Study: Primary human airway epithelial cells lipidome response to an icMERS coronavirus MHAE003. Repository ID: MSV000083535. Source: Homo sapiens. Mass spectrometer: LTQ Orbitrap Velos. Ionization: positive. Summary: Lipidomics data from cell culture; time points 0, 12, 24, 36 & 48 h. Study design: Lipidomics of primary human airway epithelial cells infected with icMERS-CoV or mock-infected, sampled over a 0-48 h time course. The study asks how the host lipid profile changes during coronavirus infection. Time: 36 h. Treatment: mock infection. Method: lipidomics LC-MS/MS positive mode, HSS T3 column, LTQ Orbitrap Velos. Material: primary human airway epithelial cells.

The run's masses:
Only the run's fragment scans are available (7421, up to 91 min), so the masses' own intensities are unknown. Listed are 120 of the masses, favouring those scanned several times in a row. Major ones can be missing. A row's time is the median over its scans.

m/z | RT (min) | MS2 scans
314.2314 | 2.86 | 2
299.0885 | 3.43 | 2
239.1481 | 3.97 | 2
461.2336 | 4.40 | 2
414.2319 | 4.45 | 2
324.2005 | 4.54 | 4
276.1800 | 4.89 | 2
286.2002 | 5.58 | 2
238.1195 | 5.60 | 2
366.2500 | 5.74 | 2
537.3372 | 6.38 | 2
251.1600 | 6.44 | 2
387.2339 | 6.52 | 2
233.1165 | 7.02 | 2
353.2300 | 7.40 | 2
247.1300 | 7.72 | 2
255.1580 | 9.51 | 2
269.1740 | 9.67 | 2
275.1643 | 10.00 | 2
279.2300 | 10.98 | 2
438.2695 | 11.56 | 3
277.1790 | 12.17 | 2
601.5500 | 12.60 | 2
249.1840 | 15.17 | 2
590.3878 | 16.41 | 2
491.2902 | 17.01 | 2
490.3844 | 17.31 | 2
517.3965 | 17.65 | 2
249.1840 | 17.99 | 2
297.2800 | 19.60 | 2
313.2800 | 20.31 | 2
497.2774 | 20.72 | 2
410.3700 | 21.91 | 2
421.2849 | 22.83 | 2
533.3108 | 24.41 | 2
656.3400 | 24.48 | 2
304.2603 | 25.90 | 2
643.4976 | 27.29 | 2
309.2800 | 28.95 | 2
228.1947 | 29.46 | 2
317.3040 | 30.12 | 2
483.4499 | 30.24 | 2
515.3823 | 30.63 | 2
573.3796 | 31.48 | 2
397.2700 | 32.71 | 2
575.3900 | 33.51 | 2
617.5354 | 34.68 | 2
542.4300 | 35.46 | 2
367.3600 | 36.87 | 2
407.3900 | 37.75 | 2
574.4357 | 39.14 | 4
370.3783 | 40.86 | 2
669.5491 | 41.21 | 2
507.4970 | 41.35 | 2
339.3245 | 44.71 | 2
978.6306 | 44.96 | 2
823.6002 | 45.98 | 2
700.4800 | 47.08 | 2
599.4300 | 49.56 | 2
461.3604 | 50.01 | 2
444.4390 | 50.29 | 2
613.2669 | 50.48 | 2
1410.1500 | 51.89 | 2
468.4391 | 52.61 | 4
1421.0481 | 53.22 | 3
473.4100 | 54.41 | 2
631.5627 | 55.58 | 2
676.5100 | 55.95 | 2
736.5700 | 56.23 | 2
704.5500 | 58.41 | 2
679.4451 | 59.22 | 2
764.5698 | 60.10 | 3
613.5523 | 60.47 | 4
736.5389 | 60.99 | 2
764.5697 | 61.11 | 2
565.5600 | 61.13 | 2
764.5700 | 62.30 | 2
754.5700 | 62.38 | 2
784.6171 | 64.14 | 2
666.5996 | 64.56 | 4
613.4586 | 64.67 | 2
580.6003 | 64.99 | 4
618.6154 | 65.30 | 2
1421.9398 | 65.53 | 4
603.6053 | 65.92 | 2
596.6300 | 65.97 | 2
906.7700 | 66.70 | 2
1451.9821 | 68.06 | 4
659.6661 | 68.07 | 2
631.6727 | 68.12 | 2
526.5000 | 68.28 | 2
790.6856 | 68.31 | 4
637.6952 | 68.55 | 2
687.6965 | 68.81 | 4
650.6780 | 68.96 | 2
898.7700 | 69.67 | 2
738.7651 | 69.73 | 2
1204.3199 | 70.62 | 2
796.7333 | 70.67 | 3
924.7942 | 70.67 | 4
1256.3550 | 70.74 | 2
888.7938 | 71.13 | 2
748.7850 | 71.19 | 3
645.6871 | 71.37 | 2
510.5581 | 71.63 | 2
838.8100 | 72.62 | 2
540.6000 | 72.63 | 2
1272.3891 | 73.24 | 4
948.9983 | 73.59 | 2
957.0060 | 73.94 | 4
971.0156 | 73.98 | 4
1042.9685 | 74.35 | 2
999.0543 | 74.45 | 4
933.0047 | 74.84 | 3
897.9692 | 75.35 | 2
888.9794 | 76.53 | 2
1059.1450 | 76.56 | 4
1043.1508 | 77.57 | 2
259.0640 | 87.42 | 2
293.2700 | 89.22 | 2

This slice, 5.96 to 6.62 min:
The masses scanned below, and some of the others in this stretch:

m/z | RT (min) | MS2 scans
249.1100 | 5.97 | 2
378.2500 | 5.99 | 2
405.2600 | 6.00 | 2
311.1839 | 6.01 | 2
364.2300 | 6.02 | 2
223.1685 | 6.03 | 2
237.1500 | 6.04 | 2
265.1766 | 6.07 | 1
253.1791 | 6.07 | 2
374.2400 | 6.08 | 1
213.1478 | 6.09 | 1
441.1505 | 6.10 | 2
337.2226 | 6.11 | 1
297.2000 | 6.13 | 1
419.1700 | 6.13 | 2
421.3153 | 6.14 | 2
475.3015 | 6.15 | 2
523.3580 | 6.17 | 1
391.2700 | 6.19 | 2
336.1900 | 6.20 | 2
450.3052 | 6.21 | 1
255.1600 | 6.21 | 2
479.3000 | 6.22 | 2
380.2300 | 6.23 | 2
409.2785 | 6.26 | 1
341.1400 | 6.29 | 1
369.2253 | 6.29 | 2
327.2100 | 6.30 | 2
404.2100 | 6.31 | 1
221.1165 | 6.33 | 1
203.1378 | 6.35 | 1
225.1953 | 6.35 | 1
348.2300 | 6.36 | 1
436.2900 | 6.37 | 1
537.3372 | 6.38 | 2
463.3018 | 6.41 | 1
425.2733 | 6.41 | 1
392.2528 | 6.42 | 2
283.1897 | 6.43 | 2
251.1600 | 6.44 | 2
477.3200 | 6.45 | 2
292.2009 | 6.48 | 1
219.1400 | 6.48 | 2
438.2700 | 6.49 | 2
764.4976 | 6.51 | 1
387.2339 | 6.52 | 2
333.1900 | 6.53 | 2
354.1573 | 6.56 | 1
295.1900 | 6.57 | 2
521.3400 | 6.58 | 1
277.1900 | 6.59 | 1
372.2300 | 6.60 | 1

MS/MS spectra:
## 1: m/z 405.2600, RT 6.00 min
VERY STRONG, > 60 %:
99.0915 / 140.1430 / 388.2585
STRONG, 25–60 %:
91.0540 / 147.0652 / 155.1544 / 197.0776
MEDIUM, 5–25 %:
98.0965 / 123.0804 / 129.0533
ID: By mass alone: 155.1544 C9H19N2+, 140.1430 C9H18N+, 99.0915 C5H11N2+, 98.0965 C6H12N+, 91.0540 C7H7+. Commonly read as 91.0540 (benzyl or tropylium), though other structures fit.

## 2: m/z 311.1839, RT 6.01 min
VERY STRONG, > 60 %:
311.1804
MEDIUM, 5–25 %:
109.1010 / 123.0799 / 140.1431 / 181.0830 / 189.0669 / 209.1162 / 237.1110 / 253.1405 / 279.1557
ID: By mass alone: 140.1431 C9H18N+, 109.1010 C8H13+.

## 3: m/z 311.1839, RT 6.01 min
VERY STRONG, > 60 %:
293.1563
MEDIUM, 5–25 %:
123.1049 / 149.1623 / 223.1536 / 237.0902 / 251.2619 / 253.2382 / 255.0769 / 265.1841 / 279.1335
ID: Tentative composition C17H27O5+. A better scan would help confirm this. Some main peaks are unassigned, so the spectrum may be mixed.

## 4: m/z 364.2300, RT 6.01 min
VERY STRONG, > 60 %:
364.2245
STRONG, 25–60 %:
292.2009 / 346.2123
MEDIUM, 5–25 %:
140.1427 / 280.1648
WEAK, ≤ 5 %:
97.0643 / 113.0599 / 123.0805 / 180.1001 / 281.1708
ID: By mass alone: 140.1427 C9H18N+, 113.0599 C6H9O2+.

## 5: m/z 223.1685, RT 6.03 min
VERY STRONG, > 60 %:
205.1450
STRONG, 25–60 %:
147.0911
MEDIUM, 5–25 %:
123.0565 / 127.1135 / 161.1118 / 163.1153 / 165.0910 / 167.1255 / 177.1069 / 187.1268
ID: Tentative composition C14H23O2+. A better scan would help confirm this. Some main peaks are unassigned, so the spectrum may be mixed.

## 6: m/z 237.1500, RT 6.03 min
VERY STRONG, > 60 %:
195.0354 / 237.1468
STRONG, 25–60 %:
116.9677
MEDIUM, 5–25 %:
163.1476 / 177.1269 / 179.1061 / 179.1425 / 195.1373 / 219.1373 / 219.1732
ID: No confident match or formula.

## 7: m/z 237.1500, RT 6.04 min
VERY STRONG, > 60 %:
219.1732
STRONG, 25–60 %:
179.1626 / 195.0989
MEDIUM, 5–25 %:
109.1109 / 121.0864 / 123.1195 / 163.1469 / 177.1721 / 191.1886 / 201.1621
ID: Unknown.

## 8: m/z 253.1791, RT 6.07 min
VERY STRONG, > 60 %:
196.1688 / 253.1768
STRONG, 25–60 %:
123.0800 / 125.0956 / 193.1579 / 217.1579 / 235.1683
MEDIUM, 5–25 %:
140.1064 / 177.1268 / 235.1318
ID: Precursor loses H2O to 235.1683, 2 H2O to 217.1579, C2H4O2 to 193.1579.

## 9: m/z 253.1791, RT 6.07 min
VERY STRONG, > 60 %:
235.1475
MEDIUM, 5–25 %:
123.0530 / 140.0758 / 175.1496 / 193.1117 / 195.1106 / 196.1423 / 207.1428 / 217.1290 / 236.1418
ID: Composition C15H25O3+; not identified further. A better scan would help confirm this. Some main peaks are unassigned, so the spectrum may be mixed.

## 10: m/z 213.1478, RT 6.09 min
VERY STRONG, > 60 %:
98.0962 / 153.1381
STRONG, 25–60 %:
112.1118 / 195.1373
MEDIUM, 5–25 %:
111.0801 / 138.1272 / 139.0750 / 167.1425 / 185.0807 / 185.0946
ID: C12H21O3+; most likely C12H20O3 as [M+H]+. No structure assigned.

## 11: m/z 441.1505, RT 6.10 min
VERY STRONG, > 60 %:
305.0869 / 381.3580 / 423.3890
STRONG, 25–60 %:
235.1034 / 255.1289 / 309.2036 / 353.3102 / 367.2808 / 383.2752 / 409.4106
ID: Composition C22H26NaO8+; not identified further. A better scan would help confirm this. Some main peaks are unassigned, so the spectrum may be mixed.

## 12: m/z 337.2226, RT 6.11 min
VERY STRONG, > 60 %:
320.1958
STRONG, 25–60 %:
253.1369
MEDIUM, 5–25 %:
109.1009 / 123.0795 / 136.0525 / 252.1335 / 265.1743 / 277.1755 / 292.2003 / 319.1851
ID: Precursor loses NH3 to 320.1958, CH3NO to 292.2003. By mass alone: 109.1009 C8H13+.

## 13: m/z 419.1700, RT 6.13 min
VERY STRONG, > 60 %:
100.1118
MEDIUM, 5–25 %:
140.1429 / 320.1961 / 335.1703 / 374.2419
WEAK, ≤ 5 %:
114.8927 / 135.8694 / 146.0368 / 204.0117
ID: Tentative composition C22H27O8+. Another ion of the same compound would help confirm this. Some main peaks are unassigned, so the spectrum may be mixed.

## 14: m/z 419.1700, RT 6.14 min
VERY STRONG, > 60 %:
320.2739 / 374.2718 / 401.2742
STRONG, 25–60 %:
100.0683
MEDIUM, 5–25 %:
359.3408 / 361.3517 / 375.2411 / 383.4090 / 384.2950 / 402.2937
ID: Tentative composition C22H27O8+. Another ion of the same compound would help confirm this. Some main peaks are unassigned, so the spectrum may be mixed.

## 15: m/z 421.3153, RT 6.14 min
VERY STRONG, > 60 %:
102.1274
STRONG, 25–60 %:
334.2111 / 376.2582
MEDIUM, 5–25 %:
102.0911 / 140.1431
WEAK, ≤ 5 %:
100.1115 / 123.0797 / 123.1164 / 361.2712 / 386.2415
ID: Precursor loses C2H7N to 376.2582. By mass alone: 140.1431 C9H18N+, 102.1274 C6H16N+. Candidate ion formulas, none certain: C23H41N4O3+, score 0.29.

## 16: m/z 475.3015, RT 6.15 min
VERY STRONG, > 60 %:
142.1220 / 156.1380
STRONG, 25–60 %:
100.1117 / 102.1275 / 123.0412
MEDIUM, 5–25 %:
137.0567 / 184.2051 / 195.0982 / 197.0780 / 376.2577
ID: By mass alone: 102.1275 C6H16N+, 100.1117 C6H14N+.

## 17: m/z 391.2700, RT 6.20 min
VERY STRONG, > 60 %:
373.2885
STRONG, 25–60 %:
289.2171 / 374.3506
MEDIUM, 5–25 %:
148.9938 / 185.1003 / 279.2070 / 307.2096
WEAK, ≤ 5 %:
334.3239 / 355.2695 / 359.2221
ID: Composition C21H35N4O3+; not identified further. A better scan would help confirm this. Some main peaks are unassigned, so the spectrum may be mixed.

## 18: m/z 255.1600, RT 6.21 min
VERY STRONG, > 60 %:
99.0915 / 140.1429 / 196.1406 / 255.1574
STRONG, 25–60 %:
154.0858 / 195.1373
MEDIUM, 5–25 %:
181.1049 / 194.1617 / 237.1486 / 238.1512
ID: By mass alone: 140.1429 C9H18N+.

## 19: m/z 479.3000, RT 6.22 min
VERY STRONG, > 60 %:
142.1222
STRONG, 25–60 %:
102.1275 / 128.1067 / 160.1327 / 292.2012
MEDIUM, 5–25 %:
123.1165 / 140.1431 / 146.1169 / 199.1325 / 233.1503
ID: By mass alone: 140.1431 C9H18N+, 123.1165 C9H15+, 102.1275 C6H16N+.

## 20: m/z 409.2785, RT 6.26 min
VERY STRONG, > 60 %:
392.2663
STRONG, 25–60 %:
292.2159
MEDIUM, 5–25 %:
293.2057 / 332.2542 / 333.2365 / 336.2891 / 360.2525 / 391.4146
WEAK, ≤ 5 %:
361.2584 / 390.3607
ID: Tentative composition C21H37N4O4+. Another ion of the same compound would help confirm this. Some main peaks are unassigned, so the spectrum may be mixed.

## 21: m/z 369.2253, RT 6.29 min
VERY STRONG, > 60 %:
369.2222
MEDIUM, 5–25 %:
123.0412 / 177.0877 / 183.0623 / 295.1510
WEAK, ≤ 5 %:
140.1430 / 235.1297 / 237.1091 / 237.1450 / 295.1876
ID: By mass alone: 140.1430 C9H18N+.

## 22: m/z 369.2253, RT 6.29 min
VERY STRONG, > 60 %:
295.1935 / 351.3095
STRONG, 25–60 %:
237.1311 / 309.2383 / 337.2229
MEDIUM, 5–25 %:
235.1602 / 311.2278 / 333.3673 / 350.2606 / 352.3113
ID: Tentative composition C20H33O6+. Some main peaks are unassigned, so the spectrum may be mixed.

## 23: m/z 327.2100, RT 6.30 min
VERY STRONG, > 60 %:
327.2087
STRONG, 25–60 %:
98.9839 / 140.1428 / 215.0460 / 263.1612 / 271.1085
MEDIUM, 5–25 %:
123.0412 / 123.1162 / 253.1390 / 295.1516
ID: By mass alone: 140.1428 C9H18N+, 123.1162 C9H15+.

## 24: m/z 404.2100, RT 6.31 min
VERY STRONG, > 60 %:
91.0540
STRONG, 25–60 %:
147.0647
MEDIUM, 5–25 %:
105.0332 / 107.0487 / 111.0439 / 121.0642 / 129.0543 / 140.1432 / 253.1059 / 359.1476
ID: By mass alone: 140.1432 C9H18N+, 91.0540 C7H7+. Commonly read as 91.0540 (benzyl or tropylium), though other structures fit.

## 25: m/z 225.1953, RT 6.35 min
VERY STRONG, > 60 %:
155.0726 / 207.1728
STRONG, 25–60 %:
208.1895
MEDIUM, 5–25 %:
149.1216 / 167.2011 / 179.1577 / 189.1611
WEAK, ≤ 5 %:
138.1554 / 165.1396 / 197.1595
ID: Tentative composition C13H25N2O+. A better scan would help confirm this. Some main peaks are unassigned, so the spectrum may be mixed.

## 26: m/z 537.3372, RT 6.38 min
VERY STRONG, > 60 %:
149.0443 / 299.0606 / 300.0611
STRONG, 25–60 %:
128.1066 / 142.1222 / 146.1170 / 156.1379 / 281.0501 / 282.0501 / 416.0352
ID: No annotation.

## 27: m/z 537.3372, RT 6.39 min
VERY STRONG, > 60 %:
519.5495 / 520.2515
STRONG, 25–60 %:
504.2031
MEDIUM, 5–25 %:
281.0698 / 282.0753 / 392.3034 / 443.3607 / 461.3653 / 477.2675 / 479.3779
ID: Likely siloxane background ion. A better scan would help confirm this.

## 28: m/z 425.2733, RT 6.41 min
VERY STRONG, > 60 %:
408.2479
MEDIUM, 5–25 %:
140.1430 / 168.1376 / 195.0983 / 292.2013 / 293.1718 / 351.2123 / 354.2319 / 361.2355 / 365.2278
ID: Precursor loses NH3 to 408.2479. Candidate ion formulas, none certain: C21H37N4O5+, score 0.72. Assuming C21H37N4O5+: fragments: 408.2479 C21H34N3O5+, 292.2013 C16H26N3O2+, 195.0983 C6H15N2O5+, 168.1376 C10H18NO+, 140.1430 C9H18N+.

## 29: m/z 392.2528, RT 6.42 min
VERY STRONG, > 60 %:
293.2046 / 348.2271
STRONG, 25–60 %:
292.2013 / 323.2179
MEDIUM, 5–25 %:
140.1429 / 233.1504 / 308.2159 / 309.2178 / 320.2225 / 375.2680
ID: Tentative composition C21H34N3O4+.
Fragment ions:
m/z 348.2271 C19H30N3O3+
m/z 323.2179 C17H29N3O3+•
m/z 320.2225 C19H30NO3+
m/z 309.2178 C17H29N2O3+
m/z 292.2013 C16H26N3O2+
m/z 233.1504 C10H21N2O4+
m/z 140.1429 C9H18N+

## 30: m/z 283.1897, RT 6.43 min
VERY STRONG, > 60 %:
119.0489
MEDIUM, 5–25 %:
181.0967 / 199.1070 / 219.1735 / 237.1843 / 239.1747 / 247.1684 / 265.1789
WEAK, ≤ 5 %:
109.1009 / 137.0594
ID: Tentative composition C16H27O4+.
Fragment ions:
m/z 265.1789 C16H25O3+
m/z 247.1684 C16H23O2+
m/z 237.1843 C15H25O2+
m/z 219.1735 C15H23O+
m/z 137.0594 C8H9O2+
m/z 119.0489 C8H7O+
m/z 109.1009 C8H13+

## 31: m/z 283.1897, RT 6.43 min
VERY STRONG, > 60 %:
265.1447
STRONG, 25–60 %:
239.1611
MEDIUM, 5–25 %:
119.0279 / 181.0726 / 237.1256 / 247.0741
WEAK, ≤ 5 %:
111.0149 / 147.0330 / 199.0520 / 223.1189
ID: Tentative composition C16H27O4+. A better scan would help confirm this. Some main peaks are unassigned, so the spectrum may be mixed.

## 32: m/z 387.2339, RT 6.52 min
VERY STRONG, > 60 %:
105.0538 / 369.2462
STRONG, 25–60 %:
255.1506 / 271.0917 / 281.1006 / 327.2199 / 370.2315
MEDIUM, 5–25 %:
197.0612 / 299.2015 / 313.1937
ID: By mass alone: 105.0538 C4H9O3+.

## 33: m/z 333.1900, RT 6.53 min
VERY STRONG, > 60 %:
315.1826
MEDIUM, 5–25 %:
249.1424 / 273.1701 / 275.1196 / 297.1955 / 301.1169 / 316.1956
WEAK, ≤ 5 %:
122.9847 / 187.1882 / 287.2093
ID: C17H25N4O3+; most likely C17H24N4O3 as [M+H]+. No structure assigned. A better scan would help confirm this.
Possible structures for C17H24N4O3 [M+H]+ (probability):
CN(C)c1cc2c(cc1NC(=O)C(C)(C)C)n(C)c(=O)c(=O)n2C (12%)
CC(C)c1cnc2c(c1NC(=O)C(C)(C)C)c(=O)n(C)c(=O)n2C (6%)
CCCc1cnc2c(c1NC(=O)C(C)(C)C)c(=O)n(C)c(=O)n2C (5%)
something else (77%)
Fragment ions:
m/z 315.1826 C17H23N4O2+
m/z 273.1701 C15H21N4O+

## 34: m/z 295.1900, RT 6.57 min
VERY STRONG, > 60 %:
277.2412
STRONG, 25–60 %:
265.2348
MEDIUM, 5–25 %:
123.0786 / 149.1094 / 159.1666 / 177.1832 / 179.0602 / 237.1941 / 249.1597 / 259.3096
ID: Composition C17H27O4+; not identified further. A better scan would help confirm this. Some main peaks are unassigned, so the spectrum may be mixed.

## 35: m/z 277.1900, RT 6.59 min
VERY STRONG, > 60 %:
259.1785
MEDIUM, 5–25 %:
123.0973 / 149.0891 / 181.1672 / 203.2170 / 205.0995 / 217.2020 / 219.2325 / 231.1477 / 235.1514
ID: Tentative composition C16H25N2O2+.
Possible structures for C16H21NO2 [M+NH4]+ (probability):
Ramelteon, CCC(=O)NCCC1CCc2ccc3c(c21)CCO3 (10%)
something else (90%)
Fragment ions:
m/z 259.1785 C16H23N2O+
m/z 231.1477 C14H19N2O+

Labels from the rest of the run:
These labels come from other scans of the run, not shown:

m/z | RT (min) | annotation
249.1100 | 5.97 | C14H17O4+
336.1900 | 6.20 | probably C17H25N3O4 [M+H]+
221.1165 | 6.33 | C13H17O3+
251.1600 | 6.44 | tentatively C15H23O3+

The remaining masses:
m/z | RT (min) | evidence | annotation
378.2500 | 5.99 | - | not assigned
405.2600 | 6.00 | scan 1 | not assigned
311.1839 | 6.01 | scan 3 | tentatively C17H27O5+ (the spectrum may be mixed)
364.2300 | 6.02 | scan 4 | not assigned
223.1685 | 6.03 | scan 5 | tentatively C14H23O2+ (the spectrum may be mixed)
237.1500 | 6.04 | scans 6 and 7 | not assigned
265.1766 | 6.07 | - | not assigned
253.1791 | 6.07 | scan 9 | probably C15H25O3+ (the spectrum may be mixed)
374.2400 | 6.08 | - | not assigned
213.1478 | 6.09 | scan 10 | probably C12H20O3 [M+H]+
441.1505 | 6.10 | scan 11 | probably C22H26NaO8+ (the spectrum may be mixed)
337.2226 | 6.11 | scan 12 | not assigned
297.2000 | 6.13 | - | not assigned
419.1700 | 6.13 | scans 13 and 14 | tentatively C22H27O8+ (the spectrum may be mixed)
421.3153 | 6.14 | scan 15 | not assigned
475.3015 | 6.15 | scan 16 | not assigned
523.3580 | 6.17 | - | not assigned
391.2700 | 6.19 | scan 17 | probably C21H35N4O3+ (the spectrum may be mixed)
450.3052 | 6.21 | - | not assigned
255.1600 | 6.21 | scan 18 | not assigned
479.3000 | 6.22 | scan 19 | not assigned
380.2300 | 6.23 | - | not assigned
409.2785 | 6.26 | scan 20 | tentatively C21H37N4O4+ (the spectrum may be mixed)
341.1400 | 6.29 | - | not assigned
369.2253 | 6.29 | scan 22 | tentatively C20H33O6+ (the spectrum may be mixed)
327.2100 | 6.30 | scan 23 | not assigned
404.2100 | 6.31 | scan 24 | not assigned
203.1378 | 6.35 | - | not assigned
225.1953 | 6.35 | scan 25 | tentatively C13H25N2O+ (the spectrum may be mixed)
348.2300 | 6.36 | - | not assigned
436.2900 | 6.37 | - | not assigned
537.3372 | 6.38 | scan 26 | not assigned
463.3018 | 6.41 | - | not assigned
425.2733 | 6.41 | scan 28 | not assigned
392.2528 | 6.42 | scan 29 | tentatively C21H34N3O4+
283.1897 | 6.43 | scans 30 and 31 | tentatively C16H27O4+
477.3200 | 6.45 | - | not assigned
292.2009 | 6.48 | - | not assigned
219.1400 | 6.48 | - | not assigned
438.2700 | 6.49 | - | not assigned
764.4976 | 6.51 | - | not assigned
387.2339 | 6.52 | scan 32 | not assigned
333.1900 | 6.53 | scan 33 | probably C17H24N4O3 [M+H]+
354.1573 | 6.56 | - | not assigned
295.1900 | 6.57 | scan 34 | probably C17H27O4+ (the spectrum may be mixed)
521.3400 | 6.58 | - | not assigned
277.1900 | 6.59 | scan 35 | tentatively C16H25N2O2+
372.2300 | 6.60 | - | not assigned